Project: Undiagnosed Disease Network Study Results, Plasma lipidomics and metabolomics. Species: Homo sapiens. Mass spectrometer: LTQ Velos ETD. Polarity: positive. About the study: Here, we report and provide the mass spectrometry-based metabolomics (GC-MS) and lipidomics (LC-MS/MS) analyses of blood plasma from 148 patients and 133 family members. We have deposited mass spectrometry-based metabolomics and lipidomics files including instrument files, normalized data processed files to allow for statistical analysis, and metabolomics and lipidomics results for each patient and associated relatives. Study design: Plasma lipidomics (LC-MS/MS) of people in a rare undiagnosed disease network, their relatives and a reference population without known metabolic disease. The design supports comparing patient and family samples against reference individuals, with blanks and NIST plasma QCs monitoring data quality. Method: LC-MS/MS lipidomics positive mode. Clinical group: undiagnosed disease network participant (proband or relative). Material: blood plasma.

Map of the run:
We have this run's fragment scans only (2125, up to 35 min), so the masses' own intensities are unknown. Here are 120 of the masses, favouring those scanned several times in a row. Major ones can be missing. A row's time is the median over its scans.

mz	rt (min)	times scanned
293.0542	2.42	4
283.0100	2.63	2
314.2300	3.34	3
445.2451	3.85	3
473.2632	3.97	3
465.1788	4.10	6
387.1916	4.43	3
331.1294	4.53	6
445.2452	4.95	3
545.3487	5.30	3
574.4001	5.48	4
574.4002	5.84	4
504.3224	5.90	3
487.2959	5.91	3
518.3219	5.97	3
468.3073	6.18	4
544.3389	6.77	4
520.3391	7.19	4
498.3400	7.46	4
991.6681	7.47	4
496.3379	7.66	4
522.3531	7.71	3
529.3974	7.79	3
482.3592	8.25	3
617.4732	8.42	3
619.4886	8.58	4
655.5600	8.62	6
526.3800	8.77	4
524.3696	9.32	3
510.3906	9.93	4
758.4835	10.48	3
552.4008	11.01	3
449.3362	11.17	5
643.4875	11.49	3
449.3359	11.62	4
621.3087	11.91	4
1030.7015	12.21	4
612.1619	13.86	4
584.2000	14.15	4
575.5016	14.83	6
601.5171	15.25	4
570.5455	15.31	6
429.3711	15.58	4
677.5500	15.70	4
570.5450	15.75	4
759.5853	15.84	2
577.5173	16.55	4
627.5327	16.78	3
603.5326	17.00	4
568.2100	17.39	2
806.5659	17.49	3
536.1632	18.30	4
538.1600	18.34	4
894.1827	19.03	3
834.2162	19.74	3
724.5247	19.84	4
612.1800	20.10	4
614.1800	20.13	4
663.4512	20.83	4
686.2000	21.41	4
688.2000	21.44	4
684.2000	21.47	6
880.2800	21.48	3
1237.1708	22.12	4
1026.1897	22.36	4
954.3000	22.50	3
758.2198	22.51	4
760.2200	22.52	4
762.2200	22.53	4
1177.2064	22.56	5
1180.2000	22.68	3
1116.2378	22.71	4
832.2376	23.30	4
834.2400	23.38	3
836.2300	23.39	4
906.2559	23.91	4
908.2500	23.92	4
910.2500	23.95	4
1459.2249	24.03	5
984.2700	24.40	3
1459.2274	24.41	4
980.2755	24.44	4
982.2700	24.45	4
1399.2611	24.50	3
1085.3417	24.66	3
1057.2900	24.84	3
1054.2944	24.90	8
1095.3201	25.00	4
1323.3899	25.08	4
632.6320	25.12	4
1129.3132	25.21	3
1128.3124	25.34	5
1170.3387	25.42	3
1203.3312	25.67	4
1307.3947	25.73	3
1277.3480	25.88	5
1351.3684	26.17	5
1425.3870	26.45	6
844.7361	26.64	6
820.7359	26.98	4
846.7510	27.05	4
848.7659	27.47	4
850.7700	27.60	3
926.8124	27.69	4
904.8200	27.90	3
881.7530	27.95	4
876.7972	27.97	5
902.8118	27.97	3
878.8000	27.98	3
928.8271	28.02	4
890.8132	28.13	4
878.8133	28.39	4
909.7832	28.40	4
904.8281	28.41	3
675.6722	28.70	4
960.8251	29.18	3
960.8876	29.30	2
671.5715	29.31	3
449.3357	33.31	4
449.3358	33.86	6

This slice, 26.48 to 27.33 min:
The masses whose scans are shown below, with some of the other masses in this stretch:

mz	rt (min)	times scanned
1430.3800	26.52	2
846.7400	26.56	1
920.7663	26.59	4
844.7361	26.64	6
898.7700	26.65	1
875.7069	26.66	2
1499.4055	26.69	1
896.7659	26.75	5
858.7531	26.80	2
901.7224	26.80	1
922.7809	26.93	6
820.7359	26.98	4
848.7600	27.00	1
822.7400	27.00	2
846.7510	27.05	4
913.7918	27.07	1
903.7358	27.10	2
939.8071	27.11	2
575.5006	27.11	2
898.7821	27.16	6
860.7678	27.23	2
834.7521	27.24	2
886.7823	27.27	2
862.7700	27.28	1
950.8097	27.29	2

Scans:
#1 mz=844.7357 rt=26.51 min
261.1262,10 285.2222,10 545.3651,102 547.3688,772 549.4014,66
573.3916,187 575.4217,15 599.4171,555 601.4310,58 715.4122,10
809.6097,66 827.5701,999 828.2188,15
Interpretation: Ion formula C53H98NO6+; adduct and structure open. A better scan would help confirm this. Some main peaks are unassigned, so the spectrum may be mixed.

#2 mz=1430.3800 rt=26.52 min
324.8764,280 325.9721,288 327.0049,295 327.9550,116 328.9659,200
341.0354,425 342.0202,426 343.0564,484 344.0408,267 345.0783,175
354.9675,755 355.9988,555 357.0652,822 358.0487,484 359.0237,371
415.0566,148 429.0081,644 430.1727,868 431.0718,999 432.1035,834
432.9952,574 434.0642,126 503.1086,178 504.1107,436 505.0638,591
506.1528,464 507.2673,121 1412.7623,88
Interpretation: Likely siloxane background ion. A better scan would help confirm this. (p = 0.93)

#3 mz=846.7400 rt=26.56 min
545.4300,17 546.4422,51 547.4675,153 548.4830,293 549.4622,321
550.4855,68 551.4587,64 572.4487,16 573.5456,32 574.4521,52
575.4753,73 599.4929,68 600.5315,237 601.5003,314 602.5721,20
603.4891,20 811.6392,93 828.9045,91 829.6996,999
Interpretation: Tentative composition C53H98NO6+. The selected precursor is its M+2 isotope peak.

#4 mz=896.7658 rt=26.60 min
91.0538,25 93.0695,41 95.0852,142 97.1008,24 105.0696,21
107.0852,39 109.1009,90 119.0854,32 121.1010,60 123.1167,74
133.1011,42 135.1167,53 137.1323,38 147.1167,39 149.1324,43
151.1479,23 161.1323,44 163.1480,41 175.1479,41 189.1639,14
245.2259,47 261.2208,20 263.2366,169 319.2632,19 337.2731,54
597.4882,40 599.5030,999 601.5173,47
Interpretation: triacylglycerol; TG 54:6; C57H98O6; [M+NH4]+.
Peaks:
- 93.0695 C7H9+
- 95.0852 C7H11+
- 109.1009 C8H13+
- 121.1010 C9H13+
- 123.1167 C9H15+
- 133.1011 C10H13+
- 135.1167 C10H15+
- 149.1324 C11H17+
- 161.1323 C12H17+
- 163.1480 C12H19+
- 175.1479 C13H19+
- 245.2259 C18H29+
- 263.2366 C18H31O+
- 337.2731 C21H37O3+
- 597.4882 C39H65O4+
- 599.5030 C39H67O4+
- 601.5173 C39H69O4+

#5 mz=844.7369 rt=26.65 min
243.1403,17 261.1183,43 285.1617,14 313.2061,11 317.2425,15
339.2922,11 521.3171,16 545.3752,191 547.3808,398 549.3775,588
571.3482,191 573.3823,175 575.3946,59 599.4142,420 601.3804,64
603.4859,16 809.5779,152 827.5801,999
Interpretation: Tentative composition C53H98NO6+. Some main peaks are unassigned, so the spectrum may be mixed.

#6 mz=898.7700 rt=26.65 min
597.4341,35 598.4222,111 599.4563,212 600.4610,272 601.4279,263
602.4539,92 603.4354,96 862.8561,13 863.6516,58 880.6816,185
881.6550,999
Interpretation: Tentative composition C57H102NO6+. The selected precursor is its M+2 isotope peak.

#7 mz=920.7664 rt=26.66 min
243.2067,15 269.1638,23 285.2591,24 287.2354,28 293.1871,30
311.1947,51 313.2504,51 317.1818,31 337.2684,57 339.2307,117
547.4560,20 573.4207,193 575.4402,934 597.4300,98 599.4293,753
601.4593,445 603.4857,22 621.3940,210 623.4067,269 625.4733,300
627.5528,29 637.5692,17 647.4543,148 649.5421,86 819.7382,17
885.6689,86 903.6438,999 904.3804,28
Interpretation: Tentative composition C59H102NO6+. Some main peaks are unassigned, so the spectrum may be mixed.

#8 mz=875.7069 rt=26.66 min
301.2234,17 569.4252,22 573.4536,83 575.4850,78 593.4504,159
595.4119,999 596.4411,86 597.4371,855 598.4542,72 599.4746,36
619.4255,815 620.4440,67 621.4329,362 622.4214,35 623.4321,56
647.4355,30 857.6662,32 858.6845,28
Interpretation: Ion formula C55H96NaO6+; adduct and structure open. A better scan would help confirm this.

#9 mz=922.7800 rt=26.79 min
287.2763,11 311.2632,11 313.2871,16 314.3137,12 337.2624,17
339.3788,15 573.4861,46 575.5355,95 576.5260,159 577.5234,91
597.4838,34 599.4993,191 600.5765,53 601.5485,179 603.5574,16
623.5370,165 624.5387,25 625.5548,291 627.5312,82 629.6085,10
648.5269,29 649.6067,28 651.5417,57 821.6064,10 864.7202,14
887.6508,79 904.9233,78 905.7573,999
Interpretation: Tentative composition C59H104NO6+.
Peaks:
- 573.4861 C37H65O4+
- 576.5260 C41H68O+•
- 623.5370 C42H71O3+
- 625.5548 C42H73O3+
- 627.5312 C41H71O4+
- 905.7573 C59H101O6+ (loss of NH3)

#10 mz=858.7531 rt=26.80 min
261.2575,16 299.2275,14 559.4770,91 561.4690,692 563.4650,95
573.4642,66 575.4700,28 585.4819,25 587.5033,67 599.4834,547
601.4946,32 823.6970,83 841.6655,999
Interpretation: Tentative composition C54H100NO6+. Some main peaks are unassigned, so the spectrum may be mixed.

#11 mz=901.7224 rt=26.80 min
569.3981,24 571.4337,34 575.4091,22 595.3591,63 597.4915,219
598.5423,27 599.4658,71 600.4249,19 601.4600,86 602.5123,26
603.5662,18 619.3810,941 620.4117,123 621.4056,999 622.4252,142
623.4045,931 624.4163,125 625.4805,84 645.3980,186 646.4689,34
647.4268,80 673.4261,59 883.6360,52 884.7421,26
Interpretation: Comes out with scan 4, and together they fit one molecule, C57H98O6, as [M+NH4]+ there and [M+Na]+ here. The ion is then C57H98NaO6+.

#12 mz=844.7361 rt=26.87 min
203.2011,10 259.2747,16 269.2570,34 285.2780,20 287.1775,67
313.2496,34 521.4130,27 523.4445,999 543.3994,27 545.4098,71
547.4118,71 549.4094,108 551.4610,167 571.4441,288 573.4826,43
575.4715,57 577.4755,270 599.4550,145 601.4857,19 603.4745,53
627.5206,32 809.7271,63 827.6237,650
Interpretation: Tentative composition C53H98NO6+. Some main peaks are unassigned, so the spectrum may be mixed.

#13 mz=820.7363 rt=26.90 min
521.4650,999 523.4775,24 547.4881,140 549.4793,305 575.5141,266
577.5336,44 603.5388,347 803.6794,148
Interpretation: Tentative composition C51H98NO6+. A better scan would help confirm this.

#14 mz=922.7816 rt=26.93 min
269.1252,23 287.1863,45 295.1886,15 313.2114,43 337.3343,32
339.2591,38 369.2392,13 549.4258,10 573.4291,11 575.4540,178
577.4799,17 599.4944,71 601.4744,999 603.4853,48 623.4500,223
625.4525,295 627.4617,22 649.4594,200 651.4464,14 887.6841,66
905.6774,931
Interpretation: Tentative composition C59H104NO6+.

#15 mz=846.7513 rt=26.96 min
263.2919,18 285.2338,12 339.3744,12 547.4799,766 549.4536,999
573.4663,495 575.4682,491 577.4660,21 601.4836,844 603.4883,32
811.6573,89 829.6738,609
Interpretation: Tentative composition C53H100NO6+. A better scan would help confirm this.

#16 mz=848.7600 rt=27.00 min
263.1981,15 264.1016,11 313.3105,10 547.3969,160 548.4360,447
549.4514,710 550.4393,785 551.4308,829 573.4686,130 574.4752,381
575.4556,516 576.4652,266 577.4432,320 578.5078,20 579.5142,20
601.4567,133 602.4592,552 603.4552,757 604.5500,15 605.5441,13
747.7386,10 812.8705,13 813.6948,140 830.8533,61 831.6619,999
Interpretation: Tentative composition C53H100NO6+. The selected precursor is its M+2 isotope peak.

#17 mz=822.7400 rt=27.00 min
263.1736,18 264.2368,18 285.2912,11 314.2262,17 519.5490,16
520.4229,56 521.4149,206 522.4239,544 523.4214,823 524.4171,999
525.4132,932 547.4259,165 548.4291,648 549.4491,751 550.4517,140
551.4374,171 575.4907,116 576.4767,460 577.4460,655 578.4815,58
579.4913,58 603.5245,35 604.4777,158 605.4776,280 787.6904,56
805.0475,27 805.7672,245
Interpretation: Tentative composition C51H98NO6+. The selected precursor is its M+2 isotope peak.

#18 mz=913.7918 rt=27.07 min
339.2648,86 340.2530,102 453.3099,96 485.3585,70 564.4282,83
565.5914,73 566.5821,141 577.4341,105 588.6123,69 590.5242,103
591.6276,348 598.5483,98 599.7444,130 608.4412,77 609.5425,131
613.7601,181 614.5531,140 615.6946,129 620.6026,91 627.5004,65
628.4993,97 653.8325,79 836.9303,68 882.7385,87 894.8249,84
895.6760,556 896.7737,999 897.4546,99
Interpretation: Ion formula C57H105N2O6+; adduct and structure open. This ion alone may not settle the call.

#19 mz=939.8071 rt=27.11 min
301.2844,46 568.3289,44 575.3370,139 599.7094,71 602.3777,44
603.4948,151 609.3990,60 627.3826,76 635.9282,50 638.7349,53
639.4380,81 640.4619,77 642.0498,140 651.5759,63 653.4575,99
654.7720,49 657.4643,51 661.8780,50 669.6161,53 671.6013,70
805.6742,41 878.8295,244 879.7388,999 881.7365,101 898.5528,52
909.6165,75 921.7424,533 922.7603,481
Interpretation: Tentative composition C59H107N2O6+. This ion alone may not settle the call.

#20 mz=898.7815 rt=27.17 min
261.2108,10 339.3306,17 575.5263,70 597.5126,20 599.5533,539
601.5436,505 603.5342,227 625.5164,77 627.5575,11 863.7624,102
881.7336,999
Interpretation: Tentative composition C57H104NO6+.

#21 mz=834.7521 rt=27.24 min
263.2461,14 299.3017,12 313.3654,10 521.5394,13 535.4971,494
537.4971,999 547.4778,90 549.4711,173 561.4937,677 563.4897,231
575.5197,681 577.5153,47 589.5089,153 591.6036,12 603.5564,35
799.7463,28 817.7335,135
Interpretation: Ion formula C52H100NO6+; adduct and structure open. A better scan would help confirm this.

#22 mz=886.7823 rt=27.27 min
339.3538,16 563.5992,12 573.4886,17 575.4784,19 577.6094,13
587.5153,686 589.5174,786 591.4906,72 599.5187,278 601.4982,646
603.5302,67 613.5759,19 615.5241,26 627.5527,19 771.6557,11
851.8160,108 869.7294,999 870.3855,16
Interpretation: Ion formula C56H104NO6+; adduct and structure open. Some main peaks are unassigned, so the spectrum may be mixed.

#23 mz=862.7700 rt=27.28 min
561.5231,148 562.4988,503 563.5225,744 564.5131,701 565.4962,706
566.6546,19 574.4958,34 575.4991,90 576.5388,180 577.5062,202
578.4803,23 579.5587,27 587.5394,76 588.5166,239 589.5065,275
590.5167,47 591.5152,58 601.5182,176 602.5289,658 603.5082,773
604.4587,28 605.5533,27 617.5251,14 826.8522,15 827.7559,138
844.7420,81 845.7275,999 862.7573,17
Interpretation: Tentative composition C54H102NO6+. The selected precursor is its M+2 isotope peak.

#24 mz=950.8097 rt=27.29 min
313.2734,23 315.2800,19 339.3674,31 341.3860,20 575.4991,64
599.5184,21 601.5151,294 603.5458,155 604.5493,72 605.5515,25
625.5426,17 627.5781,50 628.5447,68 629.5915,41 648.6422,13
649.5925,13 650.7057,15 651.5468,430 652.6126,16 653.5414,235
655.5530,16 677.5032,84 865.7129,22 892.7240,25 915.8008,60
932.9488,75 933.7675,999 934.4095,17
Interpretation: Tentative composition C61H108NO6+.

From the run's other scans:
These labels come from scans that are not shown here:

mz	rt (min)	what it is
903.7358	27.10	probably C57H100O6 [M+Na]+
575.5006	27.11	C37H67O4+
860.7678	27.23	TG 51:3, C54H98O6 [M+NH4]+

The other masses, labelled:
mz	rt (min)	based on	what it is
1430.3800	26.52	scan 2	probably a siloxane background ion
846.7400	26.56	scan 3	perhaps an isotope peak of C53H98NO6+
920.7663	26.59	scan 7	tentatively C59H102NO6+ (the spectrum may be mixed)
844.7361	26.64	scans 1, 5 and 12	probably C53H98NO6+ (the spectrum may be mixed)
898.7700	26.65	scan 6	perhaps an isotope peak of C57H102NO6+
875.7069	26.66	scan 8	probably C55H96NaO6+
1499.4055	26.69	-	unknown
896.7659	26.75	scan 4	TG 54:6, C57H98O6 [M+NH4]+
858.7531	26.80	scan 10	tentatively C54H100NO6+ (the spectrum may be mixed)
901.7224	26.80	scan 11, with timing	probably [M+Na]+ of the molecule that gives 896.7659 (TG 54:6)
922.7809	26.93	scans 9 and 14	tentatively C59H104NO6+
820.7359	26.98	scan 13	tentatively C51H98NO6+
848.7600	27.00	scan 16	perhaps an isotope peak of C53H100NO6+
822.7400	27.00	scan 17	perhaps an isotope peak of C51H98NO6+
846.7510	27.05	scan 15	tentatively C53H100NO6+
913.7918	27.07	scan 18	probably C57H105N2O6+
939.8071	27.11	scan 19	tentatively C59H107N2O6+
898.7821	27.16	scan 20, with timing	probably [M+NH4]+ of the molecule that gives 903.7358 (C57H100O6)
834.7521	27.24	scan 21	probably C52H100NO6+
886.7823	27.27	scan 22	probably C56H104NO6+ (the spectrum may be mixed)
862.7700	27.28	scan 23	perhaps an isotope peak of C54H102NO6+
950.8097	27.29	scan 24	tentatively C61H108NO6+

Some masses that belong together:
- At 26.75 min, 2 masses probably come from one molecule, TG 54:6 (C57H98O6): 896.7659 [M+NH4]+ and 901.7224 [M+Na]+.
- At 27.10 min, 2 masses probably come from one molecule, C57H100O6: 903.7358 [M+Na]+ and 898.7821 [M+NH4]+.